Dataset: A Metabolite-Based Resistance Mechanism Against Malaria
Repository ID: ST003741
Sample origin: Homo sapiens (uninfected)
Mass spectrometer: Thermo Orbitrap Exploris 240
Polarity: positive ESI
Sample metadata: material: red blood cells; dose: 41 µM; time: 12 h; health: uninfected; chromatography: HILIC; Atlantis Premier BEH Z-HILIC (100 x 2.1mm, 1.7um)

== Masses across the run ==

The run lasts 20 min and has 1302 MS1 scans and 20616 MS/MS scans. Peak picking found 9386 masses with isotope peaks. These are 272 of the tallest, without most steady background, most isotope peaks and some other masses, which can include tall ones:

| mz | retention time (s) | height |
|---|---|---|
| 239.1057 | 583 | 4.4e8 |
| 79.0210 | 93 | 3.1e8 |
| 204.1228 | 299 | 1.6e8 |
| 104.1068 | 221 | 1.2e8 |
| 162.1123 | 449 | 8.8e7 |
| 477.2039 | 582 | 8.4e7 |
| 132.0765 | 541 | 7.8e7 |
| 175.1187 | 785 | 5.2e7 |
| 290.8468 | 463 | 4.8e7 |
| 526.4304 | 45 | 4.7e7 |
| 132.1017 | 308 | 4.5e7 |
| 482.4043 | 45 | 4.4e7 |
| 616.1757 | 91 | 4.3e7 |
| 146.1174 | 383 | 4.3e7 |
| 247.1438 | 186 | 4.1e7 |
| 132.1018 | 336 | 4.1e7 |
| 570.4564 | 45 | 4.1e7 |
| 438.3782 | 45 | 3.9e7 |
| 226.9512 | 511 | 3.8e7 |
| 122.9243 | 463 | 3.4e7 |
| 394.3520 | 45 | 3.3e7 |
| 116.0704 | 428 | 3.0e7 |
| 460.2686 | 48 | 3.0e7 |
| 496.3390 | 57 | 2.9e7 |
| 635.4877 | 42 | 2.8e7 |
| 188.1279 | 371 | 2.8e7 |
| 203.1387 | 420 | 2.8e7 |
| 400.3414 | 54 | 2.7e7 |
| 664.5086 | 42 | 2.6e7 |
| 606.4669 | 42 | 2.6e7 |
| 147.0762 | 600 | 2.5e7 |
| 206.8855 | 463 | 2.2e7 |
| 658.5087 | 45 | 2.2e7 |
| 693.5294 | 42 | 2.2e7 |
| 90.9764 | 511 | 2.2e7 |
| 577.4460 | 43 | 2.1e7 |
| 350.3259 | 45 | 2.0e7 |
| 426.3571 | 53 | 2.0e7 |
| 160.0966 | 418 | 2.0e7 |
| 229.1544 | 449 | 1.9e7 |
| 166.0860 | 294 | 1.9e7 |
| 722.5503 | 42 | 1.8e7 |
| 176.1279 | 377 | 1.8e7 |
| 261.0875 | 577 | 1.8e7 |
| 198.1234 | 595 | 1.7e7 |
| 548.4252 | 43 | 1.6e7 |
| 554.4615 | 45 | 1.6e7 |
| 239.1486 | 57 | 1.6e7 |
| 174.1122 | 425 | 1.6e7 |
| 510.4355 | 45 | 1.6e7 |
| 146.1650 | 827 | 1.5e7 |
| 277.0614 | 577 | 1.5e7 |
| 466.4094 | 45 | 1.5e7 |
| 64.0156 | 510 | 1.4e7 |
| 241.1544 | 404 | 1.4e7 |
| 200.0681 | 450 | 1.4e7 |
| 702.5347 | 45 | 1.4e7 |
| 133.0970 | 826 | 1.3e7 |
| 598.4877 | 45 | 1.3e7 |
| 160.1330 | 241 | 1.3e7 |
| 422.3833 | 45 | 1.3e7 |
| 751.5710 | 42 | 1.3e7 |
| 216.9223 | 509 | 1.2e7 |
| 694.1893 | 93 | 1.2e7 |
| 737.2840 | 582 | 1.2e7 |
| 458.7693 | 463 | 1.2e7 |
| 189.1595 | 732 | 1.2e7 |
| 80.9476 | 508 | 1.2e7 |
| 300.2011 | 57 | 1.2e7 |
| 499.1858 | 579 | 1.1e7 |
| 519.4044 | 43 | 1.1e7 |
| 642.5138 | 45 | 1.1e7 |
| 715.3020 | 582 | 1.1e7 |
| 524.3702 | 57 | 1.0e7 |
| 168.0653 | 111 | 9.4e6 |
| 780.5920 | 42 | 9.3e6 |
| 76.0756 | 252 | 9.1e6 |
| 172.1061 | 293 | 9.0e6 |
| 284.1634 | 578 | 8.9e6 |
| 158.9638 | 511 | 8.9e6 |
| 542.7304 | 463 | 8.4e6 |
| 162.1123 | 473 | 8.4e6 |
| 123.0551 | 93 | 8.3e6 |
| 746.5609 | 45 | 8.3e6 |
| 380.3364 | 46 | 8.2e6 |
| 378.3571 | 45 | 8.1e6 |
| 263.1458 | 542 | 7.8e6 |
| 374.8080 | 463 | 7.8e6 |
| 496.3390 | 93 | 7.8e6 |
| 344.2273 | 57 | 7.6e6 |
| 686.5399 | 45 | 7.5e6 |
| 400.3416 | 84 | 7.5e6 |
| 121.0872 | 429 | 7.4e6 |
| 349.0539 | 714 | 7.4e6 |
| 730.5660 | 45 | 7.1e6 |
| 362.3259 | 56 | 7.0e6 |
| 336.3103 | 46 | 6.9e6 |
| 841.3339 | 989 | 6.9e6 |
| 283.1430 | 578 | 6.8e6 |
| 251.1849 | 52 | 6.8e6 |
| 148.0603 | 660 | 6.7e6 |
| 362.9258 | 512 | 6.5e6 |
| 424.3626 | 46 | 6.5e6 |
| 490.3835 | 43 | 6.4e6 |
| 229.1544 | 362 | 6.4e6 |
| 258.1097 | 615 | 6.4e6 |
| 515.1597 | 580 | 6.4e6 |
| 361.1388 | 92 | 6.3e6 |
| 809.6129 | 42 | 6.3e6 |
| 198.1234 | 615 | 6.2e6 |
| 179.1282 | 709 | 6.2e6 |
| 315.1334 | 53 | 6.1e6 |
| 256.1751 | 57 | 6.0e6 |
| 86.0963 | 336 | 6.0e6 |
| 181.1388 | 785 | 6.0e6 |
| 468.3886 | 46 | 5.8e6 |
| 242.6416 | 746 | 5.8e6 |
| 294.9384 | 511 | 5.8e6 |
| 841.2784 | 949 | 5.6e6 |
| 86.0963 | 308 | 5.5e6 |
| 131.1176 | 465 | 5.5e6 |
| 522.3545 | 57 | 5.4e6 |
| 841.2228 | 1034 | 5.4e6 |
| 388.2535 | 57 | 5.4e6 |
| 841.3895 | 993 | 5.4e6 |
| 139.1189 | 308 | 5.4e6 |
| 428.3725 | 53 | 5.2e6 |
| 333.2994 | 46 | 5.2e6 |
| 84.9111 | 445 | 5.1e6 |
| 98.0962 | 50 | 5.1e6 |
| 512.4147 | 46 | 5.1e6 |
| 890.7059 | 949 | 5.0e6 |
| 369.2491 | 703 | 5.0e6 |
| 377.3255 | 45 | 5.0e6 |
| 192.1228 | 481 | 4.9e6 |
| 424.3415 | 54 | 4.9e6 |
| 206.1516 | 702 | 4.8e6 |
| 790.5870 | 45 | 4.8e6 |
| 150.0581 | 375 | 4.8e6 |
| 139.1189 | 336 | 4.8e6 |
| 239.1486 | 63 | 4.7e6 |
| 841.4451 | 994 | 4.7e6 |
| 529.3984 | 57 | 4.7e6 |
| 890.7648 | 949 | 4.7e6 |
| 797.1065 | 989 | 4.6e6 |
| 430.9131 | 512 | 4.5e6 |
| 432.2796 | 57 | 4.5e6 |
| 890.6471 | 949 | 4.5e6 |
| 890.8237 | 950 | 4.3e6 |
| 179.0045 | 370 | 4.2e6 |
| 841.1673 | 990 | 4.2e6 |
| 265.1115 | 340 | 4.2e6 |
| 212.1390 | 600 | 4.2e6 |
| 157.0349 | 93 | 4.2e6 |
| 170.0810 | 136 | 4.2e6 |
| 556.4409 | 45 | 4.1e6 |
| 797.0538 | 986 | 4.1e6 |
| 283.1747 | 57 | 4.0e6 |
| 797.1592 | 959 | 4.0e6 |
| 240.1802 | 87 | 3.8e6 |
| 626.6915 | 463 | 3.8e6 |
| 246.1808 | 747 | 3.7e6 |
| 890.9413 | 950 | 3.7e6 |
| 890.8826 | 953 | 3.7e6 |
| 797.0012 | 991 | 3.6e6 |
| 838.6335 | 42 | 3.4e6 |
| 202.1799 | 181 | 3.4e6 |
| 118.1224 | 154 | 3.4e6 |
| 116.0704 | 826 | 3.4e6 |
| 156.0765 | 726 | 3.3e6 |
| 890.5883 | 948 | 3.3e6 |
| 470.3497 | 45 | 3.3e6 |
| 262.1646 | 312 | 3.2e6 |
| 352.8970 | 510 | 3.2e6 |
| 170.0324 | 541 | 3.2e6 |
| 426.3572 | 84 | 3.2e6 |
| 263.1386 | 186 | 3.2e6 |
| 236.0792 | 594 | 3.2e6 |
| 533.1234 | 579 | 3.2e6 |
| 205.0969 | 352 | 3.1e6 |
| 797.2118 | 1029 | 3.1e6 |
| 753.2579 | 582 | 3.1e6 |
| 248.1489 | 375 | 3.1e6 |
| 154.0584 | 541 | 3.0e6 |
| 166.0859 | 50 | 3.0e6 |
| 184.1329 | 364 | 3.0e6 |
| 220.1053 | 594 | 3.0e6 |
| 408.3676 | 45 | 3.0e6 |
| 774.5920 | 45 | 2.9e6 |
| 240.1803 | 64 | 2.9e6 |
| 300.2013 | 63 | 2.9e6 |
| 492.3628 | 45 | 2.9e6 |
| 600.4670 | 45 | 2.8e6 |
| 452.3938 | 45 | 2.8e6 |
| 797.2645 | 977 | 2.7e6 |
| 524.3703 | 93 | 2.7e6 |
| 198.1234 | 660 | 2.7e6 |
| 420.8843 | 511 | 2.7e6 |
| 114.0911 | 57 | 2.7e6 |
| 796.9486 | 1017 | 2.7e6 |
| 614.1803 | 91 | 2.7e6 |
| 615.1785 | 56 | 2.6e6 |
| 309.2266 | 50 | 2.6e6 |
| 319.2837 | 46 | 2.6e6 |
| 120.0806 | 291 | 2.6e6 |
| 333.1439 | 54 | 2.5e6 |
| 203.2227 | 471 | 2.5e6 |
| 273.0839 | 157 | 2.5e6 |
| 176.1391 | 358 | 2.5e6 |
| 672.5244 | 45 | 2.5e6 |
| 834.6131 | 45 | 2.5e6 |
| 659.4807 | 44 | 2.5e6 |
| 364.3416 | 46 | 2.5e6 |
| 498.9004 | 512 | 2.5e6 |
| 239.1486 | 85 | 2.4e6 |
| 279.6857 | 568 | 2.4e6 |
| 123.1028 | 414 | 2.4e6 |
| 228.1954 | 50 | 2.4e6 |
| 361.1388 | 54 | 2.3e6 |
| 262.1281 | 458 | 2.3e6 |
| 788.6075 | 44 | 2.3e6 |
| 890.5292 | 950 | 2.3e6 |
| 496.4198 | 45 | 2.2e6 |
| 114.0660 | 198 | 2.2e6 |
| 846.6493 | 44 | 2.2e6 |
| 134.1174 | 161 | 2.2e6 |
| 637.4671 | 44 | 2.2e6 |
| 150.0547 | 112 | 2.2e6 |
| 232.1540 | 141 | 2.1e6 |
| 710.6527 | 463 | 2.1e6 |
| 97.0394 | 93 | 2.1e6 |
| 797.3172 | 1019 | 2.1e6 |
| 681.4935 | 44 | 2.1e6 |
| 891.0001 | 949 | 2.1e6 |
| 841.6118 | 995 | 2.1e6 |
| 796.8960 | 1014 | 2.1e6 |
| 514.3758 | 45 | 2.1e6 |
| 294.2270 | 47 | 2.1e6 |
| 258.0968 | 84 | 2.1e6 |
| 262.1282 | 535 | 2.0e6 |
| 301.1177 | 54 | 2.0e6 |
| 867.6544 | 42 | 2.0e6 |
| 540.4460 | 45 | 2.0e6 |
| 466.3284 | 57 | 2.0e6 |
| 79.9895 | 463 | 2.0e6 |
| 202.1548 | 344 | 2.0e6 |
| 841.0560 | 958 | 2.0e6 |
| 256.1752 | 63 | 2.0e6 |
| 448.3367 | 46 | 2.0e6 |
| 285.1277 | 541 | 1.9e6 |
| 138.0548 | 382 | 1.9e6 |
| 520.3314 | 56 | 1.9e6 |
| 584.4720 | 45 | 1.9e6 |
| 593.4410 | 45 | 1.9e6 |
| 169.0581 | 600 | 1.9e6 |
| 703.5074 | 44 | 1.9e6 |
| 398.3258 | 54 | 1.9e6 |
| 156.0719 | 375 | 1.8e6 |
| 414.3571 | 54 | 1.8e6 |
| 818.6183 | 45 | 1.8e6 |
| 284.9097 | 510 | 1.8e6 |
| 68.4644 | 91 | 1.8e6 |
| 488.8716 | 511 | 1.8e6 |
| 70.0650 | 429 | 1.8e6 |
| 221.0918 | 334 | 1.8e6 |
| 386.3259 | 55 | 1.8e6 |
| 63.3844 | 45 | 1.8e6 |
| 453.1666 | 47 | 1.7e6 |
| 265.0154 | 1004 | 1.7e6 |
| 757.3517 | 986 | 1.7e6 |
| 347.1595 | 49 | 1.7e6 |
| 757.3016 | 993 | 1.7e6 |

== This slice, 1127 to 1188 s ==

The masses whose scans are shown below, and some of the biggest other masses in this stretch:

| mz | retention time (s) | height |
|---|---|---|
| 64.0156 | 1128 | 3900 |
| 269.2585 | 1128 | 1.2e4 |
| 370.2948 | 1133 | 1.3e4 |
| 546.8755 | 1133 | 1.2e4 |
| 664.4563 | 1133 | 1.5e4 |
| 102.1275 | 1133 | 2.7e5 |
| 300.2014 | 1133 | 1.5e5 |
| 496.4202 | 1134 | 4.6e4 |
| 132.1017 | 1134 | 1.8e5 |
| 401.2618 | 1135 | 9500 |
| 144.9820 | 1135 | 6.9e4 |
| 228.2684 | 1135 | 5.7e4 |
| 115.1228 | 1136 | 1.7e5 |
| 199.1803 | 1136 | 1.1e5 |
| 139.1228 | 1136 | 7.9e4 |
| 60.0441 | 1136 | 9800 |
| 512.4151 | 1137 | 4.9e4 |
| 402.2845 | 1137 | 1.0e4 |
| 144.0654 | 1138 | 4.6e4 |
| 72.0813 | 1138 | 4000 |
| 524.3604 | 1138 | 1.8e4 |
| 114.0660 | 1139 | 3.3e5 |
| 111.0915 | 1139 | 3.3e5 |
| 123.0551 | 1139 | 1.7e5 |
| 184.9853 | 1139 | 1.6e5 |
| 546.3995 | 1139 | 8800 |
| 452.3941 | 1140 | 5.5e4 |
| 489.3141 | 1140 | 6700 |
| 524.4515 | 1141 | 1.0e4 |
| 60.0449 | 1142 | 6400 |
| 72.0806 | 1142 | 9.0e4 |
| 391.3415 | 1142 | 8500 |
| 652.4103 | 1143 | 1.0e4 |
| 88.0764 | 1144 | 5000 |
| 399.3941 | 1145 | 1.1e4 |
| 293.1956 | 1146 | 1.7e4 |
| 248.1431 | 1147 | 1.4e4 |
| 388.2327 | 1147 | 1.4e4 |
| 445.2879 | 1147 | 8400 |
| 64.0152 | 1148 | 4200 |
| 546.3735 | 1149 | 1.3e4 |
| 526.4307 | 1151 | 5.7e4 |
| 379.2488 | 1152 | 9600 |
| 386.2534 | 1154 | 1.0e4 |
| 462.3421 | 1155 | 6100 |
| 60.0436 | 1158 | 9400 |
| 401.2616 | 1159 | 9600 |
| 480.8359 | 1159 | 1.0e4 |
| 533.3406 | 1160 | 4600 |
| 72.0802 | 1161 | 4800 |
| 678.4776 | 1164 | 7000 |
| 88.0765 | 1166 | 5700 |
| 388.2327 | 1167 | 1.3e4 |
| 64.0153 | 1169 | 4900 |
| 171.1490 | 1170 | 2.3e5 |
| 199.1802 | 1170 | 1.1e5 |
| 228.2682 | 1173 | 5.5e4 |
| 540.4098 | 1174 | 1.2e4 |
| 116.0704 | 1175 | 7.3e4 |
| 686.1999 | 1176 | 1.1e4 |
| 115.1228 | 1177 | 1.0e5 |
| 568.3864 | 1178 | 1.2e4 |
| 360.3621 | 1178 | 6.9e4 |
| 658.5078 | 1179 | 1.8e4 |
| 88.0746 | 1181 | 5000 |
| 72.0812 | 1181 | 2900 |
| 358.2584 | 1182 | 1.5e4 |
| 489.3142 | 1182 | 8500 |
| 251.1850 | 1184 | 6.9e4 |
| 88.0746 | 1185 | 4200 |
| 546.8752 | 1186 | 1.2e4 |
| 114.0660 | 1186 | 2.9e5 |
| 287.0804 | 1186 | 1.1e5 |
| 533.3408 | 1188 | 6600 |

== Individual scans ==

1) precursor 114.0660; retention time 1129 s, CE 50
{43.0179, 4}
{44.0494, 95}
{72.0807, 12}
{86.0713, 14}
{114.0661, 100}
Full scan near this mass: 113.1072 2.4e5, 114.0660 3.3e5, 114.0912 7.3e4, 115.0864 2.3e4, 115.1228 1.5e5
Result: Likely Creatinine, CN1CC(=O)NC1=N (C4H7N3O, [M+H]+).
Peak formulas, by exact mass:
43.0179 C2H3O+ (C2H5N3 lost)
44.0494 C2H6N+ (C2H2N2O lost)
86.0713 C3H8N3+ (CO lost)
114.0661 precursor
Ranked candidates for C4H7N3O [M+H]+:
Creatinine, CN1CC(=O)NC1=N (0.87)
something else (0.13)

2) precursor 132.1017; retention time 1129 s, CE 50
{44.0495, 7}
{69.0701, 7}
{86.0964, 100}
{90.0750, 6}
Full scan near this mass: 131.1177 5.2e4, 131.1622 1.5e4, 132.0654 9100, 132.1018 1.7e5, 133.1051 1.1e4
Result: Likely Leucine, CC(C)CC(N)C(=O)O or a close isomer (C6H13NO2, [M+H]+).
Peak formulas, by exact mass:
44.0495 C2H6N+ (C4H8O2 lost)
69.0701 C5H9+ (CH5NO2 lost)
86.0964 C5H12N+ (CH2O2 lost)

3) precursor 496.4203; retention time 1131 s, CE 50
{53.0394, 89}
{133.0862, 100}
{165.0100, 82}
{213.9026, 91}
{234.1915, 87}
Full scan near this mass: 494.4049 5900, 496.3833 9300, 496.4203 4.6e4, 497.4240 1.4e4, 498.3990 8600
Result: Ion formula C26H58NO7+; adduct and structure open. A better scan would help confirm this. Some main peaks are unassigned, so the spectrum may be mixed.

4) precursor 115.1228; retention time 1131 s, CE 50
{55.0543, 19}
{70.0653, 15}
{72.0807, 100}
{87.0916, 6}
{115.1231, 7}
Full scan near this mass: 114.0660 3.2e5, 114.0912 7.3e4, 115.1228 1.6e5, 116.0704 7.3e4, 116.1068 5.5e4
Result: Ion C6H15N2+, likely [M+H]+ of C6H14N2; structure open.
Peak formulas, by exact mass:
55.0543 C4H7+ (C2H8N2 lost)
70.0653 C4H8N+ (C2H7N lost)
72.0807 C4H10N+ (C2H5N lost)
87.0916 C4H11N2+ (C2H4 lost)
115.1231 precursor
Ranked candidates for C6H14N2 [M+H]+:
2,4,5-trimethylimidazolidine, CC1NC(C)C(C)N1 (0.05)
2-methyl-1,3-diazepane, CC1NCCCCN1 (0.04)
N'-ethenylbutane-1,4-diamine, C=CNCCCCN (0.04)
2-(aziridin-1-yl)-2-methylpropan-1-amine, CC(C)(CN)N1CC1 (0.03)
something else (0.84)

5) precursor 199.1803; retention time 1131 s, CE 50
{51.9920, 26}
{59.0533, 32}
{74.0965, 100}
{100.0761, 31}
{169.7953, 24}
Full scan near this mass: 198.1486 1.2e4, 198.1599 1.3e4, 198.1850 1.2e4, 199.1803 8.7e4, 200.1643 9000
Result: Ion C11H23N2O+, likely [M+H]+ of C11H22N2O; structure open.
Peak formulas, by exact mass:
74.0965 C4H12N+ (C7H11NO lost)
100.0761 C5H10NO+ (C6H13N lost)
Ranked candidates for C11H22N2O [M+H]+:
3-cyclohexyl-1,1-diethylurea, CCN(CC)C(=O)NC1CCCCC1 (0.37)
something else (0.63)

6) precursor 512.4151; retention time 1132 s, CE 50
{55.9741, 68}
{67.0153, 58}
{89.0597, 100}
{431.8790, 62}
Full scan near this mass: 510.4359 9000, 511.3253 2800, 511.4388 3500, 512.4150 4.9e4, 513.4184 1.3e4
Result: Best ion formula, uncertain: C26H58NO8+. Some main peaks are unassigned, so the spectrum may be mixed.

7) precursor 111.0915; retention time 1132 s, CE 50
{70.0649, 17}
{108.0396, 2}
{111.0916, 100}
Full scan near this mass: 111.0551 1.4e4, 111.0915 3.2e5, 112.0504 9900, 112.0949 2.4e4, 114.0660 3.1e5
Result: Ion formula C6H11N2+; adduct and structure open. A better scan would help confirm this.
Peak formulas, by exact mass:
70.0649 C4H8N+ (C2H3N lost)
111.0916 precursor

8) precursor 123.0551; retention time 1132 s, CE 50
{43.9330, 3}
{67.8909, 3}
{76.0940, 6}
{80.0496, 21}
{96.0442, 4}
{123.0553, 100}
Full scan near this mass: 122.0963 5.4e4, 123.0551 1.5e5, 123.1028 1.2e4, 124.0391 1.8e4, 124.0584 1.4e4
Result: Tentatively Isonicotinamide, NC(=O)c1ccncc1 or a related isomer (C6H6N2O, [M+H]+).
Peak formulas, by exact mass:
80.0496 C5H6N+ (HNCO lost)
96.0442 C5H6NO+ (HCN lost)
123.0553 precursor

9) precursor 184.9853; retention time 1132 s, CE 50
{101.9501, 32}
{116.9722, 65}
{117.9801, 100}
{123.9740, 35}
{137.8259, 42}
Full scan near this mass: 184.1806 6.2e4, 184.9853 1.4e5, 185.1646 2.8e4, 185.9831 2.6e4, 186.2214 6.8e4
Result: Likely inorganic or metal-containing ion.

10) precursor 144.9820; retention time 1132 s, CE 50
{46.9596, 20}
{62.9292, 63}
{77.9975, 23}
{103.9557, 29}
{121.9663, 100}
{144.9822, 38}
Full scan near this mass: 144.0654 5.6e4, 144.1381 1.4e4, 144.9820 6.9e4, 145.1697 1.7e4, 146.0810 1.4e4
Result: Likely inorganic or metal-containing ion.

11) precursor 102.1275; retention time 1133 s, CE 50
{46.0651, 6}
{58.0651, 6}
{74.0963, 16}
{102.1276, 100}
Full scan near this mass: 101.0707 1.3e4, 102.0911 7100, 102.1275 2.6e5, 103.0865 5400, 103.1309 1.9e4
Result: Likely Triethylamine, CCN(CC)CC (C6H15N, [M+H]+).
Peak formulas, by exact mass:
46.0651 C2H8N+ (C4H8 lost)
58.0651 C3H8N+ (C3H8 lost)
74.0963 C4H12N+ (C2H4 lost)
102.1276 precursor
Ranked candidates for C6H15N [M+H]+:
Triethylamine, CCN(CC)CC (0.71)
something else (0.29)

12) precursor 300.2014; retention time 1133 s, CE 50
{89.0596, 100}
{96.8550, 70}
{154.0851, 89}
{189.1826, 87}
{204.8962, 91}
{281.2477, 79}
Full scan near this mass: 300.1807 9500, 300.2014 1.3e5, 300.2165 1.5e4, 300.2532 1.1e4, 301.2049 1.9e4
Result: Best ion formula, uncertain: C12H30NO7+. This ion alone may not settle the call. Some main peaks are unassigned, so the spectrum may be mixed.

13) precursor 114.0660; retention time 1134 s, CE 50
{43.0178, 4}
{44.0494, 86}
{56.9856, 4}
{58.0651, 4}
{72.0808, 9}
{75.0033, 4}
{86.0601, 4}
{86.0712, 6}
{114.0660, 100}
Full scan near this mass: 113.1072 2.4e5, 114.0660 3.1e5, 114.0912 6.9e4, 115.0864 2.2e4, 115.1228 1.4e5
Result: Likely Creatinine, CN1CC(=O)NC1=N (C4H7N3O, [M+H]+).
Peak formulas, by exact mass:
43.0178 C2H3O+ (C2H5N3 lost)
44.0494 C2H6N+ (C2H2N2O lost)
58.0651 C3H8N+ (CN2O lost)
86.0712 C3H8N3+ (CO lost)
114.0660 precursor
Ranked candidates for C4H7N3O [M+H]+:
Creatinine, CN1CC(=O)NC1=N (0.87)
something else (0.13)

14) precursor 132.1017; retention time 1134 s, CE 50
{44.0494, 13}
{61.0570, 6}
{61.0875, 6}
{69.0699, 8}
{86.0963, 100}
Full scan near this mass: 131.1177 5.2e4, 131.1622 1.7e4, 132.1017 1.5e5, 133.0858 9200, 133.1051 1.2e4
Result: Ion C6H14NO2+, likely [M+H]+ of C6H13NO2; structure open. Likely class: Carboxylic acids and derivatives.
Peak formulas, by exact mass:
44.0494 C2H6N+ (C4H8O2 lost)
69.0699 C5H9+ (CH5NO2 lost)
86.0963 C5H12N+ (CH2O2 lost)
Ranked candidates for C6H13NO2 [M+H]+:
Leucine, CC(C)CC(N)C(=O)O (0.34)
something else (0.66)

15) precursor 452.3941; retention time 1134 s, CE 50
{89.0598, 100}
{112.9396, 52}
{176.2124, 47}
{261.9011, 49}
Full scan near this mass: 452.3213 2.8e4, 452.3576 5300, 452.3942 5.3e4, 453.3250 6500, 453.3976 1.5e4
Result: Best ion formula, uncertain: C24H54NO6+. A better scan would help confirm this. Some main peaks are unassigned, so the spectrum may be mixed.

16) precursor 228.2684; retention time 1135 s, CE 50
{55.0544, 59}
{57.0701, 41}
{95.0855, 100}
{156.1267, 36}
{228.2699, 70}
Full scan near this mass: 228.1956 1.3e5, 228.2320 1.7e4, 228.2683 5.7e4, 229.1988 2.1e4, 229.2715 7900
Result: Ion formula C15H34N+; adduct and structure open. The spectrum may be mixed.

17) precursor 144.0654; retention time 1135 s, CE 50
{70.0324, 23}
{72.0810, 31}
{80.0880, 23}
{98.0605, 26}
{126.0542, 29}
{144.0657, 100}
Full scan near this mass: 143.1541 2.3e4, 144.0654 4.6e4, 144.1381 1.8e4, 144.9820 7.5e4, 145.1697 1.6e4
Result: Ion C6H10NO3+, likely [M+H]+ of C6H9NO3; structure open. The spectrum may be mixed.
Peak formulas, by exact mass:
72.0810 C4H10N+ (C2O3 lost)
98.0605 C5H8NO+ (CH2O2 lost)
126.0542 C6H8NO2+ (H2O lost)
144.0657 precursor
Ranked candidates for C6H9NO3 [M+H]+:
5,6-dimethylmorpholine-2,3-dione, CC1NC(=O)C(=O)OC1C (0.15)
2-(4-oxoazetidin-2-yl)propanoic acid, CC(C(=O)O)C1CC(=O)N1 (0.04)
2,3,6,7-tetrahydrooxazepine-4-carboxylic acid, O=C(O)C1=CCCONC1 (0.03)
something else (0.78)

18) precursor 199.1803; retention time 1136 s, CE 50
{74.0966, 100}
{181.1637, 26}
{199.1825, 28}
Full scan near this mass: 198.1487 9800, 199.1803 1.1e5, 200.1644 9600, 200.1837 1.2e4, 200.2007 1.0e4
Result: Ion C11H23N2O+, likely [M+H]+ of C11H22N2O; structure open. A better scan would help confirm this.
Peak formulas, by exact mass:
74.0966 C4H12N+ (C7H11NO lost)
199.1825 precursor
Ranked candidates for C11H22N2O [M+H]+:
3-cyclohexyl-1,1-diethylurea, CCN(CC)C(=O)NC1CCCCC1 (0.34)
something else (0.66)

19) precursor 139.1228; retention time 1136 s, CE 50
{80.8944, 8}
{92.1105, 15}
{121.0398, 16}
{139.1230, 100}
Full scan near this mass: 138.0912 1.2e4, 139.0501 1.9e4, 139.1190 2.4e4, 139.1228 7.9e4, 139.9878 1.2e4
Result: Best ion formula, uncertain: C8H15N2+.

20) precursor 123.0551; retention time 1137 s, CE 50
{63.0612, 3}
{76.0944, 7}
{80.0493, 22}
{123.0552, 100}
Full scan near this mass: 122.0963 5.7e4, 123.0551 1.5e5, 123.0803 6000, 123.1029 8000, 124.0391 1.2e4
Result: Ion C6H7N2O+, likely [M+H]+ of C6H6N2O; structure open.
Peak formulas, by exact mass:
80.0493 C5H6N+ (HNCO lost)
123.0552 precursor
Ranked candidates for C6H6N2O [M+H]+:
Nicotinamide, NC(=O)c1cccnc1 (0.43)
4H-pyrrolo[1,2-e][1,2,5]oxadiazine, C1=NOc2cccn2C1 (0.10)
Isonicotinamide, NC(=O)c1ccncc1 (0.09)
something else (0.38)

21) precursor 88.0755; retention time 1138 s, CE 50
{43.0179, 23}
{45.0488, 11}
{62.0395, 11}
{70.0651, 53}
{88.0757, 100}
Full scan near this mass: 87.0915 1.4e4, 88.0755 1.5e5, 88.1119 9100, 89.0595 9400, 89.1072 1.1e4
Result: Ion C4H10NO+, likely [M+H]+ of C4H9NO; structure open.
Peak formulas, by exact mass:
43.0179 C2H3O+ (C2H7N lost)
70.0651 C4H8N+ (H2O lost)
88.0757 precursor
Ranked candidates for C4H9NO [M+H]+:
2-(1-Aziridinyl)ethanol, OCCN1CC1 (0.32)
3-aminobut-3-en-2-ol, C=C(N)C(C)O (0.04)
(1-methylaziridin-2-yl)methanol, CN1CC1CO (0.03)
something else (0.61)

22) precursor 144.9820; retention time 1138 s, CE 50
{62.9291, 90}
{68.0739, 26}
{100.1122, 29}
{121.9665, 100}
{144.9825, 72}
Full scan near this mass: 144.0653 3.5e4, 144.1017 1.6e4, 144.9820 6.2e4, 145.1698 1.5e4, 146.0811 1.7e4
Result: Likely inorganic or metal-containing ion.

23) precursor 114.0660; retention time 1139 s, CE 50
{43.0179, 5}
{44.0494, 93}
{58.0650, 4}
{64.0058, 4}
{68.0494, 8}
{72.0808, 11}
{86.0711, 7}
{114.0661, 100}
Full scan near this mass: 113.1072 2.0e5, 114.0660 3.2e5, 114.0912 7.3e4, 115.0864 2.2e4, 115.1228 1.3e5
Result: Likely Creatinine, CN1CC(=O)NC1=N (C4H7N3O, [M+H]+).
Peak formulas, by exact mass:
43.0179 C2H3O+ (C2H5N3 lost)
44.0494 C2H6N+ (C2H2N2O lost)
58.0650 C3H8N+ (CN2O lost)
86.0711 C3H8N3+ (CO lost)
114.0661 precursor
Ranked candidates for C4H7N3O [M+H]+:
Creatinine, CN1CC(=O)NC1=N (0.87)
something else (0.13)

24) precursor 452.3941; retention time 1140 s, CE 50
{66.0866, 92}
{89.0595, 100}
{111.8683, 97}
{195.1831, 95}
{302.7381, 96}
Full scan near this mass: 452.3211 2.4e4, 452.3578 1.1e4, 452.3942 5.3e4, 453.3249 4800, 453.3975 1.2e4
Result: Best ion formula, uncertain: C24H54NO6+. A better scan would help confirm this. Some main peaks are unassigned, so the spectrum may be mixed.

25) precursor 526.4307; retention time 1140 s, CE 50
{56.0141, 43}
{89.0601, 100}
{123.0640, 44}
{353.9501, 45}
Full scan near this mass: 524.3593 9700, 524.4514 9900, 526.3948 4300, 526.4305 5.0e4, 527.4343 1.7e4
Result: Best ion formula, uncertain: C27H60NO8+. A better scan would help confirm this.

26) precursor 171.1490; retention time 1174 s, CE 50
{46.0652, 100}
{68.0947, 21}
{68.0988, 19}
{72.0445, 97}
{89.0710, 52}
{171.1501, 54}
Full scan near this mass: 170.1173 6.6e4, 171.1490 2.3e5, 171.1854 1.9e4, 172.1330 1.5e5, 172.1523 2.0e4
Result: Ion C9H19N2O+, likely [M+H]+ of C9H18N2O; structure open.
Peak formulas, by exact mass:
46.0652 C2H8N+ (C7H11NO lost)
72.0445 C3H6NO+ (C6H13N lost)
89.0710 C3H9N2O+ (C6H10 lost)
171.1501 precursor
Ranked candidates for C9H18N2O [M+H]+:
3-Cyclohexyl-1,1-dimethylurea, CN(C)C(=O)NC1CCCCC1 (0.15)
something else (0.85)

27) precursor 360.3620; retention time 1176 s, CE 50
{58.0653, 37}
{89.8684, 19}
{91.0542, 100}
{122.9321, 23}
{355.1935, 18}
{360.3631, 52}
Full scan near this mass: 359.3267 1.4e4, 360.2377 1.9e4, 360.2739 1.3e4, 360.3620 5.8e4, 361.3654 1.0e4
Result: Tentatively Cetalkonium, CCCCCCCCCCCCCCCC[N+](C)(C)Cc1ccccc1 or a related isomer (C25H46N, [M]+). Likely class: Benzene and substituted derivatives.
Peak formulas, by exact mass:
58.0653 C3H8N+
91.0542 C7H7+
360.3631 precursor

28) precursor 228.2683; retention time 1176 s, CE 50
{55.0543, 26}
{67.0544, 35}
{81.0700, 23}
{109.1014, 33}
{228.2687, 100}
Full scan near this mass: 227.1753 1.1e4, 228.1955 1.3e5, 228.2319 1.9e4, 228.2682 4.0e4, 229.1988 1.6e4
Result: Best ion formula, uncertain: C15H34N+. The spectrum may be mixed.

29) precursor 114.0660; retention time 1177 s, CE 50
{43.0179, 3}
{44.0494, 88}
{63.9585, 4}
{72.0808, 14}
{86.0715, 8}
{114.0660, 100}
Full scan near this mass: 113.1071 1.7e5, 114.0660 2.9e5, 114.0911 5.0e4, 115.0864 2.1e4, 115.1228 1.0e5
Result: Likely Creatinine, CN1CC(=O)NC1=N (C4H7N3O, [M+H]+).
Peak formulas, by exact mass:
44.0494 C2H6N+ (C2H2N2O lost)
86.0715 C3H8N3+ (CO lost)
114.0660 precursor
Ranked candidates for C4H7N3O [M+H]+:
Creatinine, CN1CC(=O)NC1=N (0.87)
something else (0.13)

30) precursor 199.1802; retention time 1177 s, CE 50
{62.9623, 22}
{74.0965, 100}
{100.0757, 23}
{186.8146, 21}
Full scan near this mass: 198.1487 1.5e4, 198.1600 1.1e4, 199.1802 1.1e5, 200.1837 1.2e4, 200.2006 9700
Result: Ion C11H23N2O+, likely [M+H]+ of C11H22N2O; structure open.
Peak formulas, by exact mass:
74.0965 C4H12N+ (C7H11NO lost)
100.0757 C5H10NO+ (C6H13N lost)
Ranked candidates for C11H22N2O [M+H]+:
3-cyclohexyl-1,1-diethylurea, CCN(CC)C(=O)NC1CCCCC1 (0.37)
something else (0.63)

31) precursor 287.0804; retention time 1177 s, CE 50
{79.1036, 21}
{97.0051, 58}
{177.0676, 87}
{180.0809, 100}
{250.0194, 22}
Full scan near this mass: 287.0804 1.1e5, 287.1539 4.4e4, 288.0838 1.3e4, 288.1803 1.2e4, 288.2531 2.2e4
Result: Best ion formula, uncertain: C9H21O6P2+. A better scan would help confirm this.
Peak formulas, by exact mass:
97.0051 CH6O3P+ (C8H15O3P lost)
177.0676 C7H14O3P+ (C2H7O3P lost)

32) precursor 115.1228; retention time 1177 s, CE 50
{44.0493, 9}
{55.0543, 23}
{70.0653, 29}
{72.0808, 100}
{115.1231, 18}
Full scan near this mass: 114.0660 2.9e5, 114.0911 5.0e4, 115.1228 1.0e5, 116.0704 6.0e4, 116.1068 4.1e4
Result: Ion C6H15N2+, likely [M+H]+ of C6H14N2; structure open.
Peak formulas, by exact mass:
44.0493 C2H6N+ (C4H9N lost)
55.0543 C4H7+ (C2H8N2 lost)
70.0653 C4H8N+ (C2H7N lost)
72.0808 C4H10N+ (C2H5N lost)
115.1231 precursor
Ranked candidates for C6H14N2 [M+H]+:
2,4,5-trimethylimidazolidine, CC1NC(C)C(C)N1 (0.05)
2-methyl-1,3-diazepane, CC1NCCCCN1 (0.04)
N'-ethenylbutane-1,4-diamine, C=CNCCCCN (0.04)
2-(aziridin-1-yl)-2-methylpropan-1-amine, CC(C)(CN)N1CC1 (0.03)
something else (0.84)

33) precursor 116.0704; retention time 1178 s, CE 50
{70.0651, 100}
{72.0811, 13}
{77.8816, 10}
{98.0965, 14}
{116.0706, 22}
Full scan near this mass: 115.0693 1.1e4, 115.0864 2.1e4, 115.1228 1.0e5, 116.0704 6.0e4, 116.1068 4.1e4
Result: Ion C5H10NO2+, likely [M+H]+ of C5H9NO2; structure open.
Peak formulas, by exact mass:
70.0651 C4H8N+ (CH2O2 lost)
72.0811 C4H10N+ (CO2 lost)
116.0706 precursor
Ranked candidates for C5H9NO2 [M+H]+:
Proline, O=C(O)C1CCCN1 (0.37)
Allylglycine, C=CCC(N)C(=O)O (0.03)
something else (0.60)

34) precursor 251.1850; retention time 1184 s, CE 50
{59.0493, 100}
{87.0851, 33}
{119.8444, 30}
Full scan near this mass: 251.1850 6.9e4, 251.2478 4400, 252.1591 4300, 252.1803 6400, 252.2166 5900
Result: Ion formula C12H27O5+; adduct and structure open.
Peak formulas, by exact mass:
59.0493 C3H7O+ (C9H20O4 lost)
Ranked candidates for C12H26O5 [M+H]+:
Tetrapropylene glycol, CC(O)COC(C)COC(C)COC(C)CO (0.25)
CC(O)COC(C)COCC(C)OCC(C)O (0.03)
something else (0.72)

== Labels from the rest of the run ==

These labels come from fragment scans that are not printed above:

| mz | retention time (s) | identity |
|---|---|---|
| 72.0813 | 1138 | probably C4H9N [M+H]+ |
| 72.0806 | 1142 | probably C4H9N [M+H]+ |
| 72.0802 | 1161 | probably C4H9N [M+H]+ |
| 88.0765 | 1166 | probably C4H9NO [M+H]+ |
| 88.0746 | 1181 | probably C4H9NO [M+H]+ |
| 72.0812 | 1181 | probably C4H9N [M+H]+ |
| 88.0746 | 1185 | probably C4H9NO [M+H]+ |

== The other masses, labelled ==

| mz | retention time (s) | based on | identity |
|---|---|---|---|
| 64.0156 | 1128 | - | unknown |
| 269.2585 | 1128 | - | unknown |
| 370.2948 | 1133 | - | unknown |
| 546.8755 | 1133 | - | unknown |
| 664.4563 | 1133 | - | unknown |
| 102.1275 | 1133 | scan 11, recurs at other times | likely Triethylamine, C6H15N [M+H]+, usually a lab contaminant (perhaps background, or a peak's tail) |
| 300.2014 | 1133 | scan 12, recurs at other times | tentatively C12H30NO7+ (the spectrum may be mixed) (perhaps background, or a peak's tail) |
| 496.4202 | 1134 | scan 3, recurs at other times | probably C26H58NO7+ (the spectrum may be mixed) (perhaps background, or a peak's tail) |
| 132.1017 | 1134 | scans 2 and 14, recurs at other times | likely Leucine or an isomer, C6H13NO2 [M+H]+ (perhaps background, or a peak's tail) |
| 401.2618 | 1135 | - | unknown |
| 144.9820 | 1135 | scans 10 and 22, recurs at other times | probably an inorganic or metal-containing ion (perhaps background, or a peak's tail) |
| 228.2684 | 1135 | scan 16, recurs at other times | probably C15H34N+ (the spectrum may be mixed) (perhaps background, or a peak's tail) |
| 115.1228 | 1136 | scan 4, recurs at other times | probably C6H14N2 [M+H]+ (perhaps background, or a peak's tail) |
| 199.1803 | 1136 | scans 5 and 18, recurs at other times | probably C11H22N2O [M+H]+ (perhaps background, or a peak's tail) |
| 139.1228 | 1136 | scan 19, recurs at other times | tentatively C8H15N2+ (perhaps background, or a peak's tail) |
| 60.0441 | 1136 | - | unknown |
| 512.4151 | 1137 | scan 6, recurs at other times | tentatively C26H58NO8+ (the spectrum may be mixed) (perhaps background, or a peak's tail) |
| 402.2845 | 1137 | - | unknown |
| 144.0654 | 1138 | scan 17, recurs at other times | probably C6H9NO3 [M+H]+ (the spectrum may be mixed) (perhaps background, or a peak's tail) |
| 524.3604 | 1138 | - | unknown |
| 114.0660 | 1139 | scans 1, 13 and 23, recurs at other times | likely Creatinine, C4H7N3O [M+H]+ (perhaps background, or a peak's tail) |
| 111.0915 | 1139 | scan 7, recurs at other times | probably C6H11N2+ (perhaps background, or a peak's tail) |
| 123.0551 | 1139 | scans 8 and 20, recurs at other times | tentatively Isonicotinamide or an isomer, C6H6N2O [M+H]+ (perhaps background, or a peak's tail) |
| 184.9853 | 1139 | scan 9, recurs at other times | probably an inorganic or metal-containing ion (perhaps background, or a peak's tail) |
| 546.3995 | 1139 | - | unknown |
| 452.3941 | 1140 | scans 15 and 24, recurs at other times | tentatively C24H54NO6+ (the spectrum may be mixed) (perhaps background, or a peak's tail) |
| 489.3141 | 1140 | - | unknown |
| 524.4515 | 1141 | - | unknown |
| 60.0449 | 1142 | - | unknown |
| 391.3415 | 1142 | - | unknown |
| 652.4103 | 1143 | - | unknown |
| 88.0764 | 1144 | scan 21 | probably C4H9NO [M+H]+ |
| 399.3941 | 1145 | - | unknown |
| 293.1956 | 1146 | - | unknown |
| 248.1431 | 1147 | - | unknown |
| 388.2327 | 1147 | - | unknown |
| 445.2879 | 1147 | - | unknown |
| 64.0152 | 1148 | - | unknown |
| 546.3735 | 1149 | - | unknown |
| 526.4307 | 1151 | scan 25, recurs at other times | tentatively C27H60NO8+ (perhaps background, or a peak's tail) |
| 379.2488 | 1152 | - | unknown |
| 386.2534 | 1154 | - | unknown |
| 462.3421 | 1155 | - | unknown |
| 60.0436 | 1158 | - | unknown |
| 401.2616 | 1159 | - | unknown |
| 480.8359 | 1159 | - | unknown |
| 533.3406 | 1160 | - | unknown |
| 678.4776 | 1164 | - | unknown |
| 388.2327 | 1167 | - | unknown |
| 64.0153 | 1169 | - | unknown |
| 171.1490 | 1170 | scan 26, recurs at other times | probably C9H18N2O [M+H]+ (perhaps background, or a peak's tail) |
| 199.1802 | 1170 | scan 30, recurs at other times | probably C11H22N2O [M+H]+ (perhaps background, or a peak's tail) |
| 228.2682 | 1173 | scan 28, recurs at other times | tentatively C15H34N+ (the spectrum may be mixed) (perhaps background, or a peak's tail) |
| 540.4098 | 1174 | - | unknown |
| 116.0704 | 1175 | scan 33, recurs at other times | probably C5H9NO2 [M+H]+ (perhaps background, or a peak's tail) |
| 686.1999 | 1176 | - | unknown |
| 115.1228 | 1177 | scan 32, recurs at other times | probably C6H14N2 [M+H]+ (perhaps background, or a peak's tail) |
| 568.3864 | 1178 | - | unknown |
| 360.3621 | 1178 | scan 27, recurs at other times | tentatively Cetalkonium or an isomer, C25H46N [M]+, usually a lab contaminant (perhaps background, or a peak's tail) |
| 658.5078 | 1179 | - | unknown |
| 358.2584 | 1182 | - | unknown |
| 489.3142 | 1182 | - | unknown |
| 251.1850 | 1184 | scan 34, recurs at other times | C12H27O5+ (perhaps background, or a peak's tail) |
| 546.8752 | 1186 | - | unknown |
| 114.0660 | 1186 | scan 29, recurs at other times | likely Creatinine, C4H7N3O [M+H]+ (perhaps background, or a peak's tail) |
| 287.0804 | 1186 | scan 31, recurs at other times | tentatively C9H21O6P2+ (perhaps background, or a peak's tail) |
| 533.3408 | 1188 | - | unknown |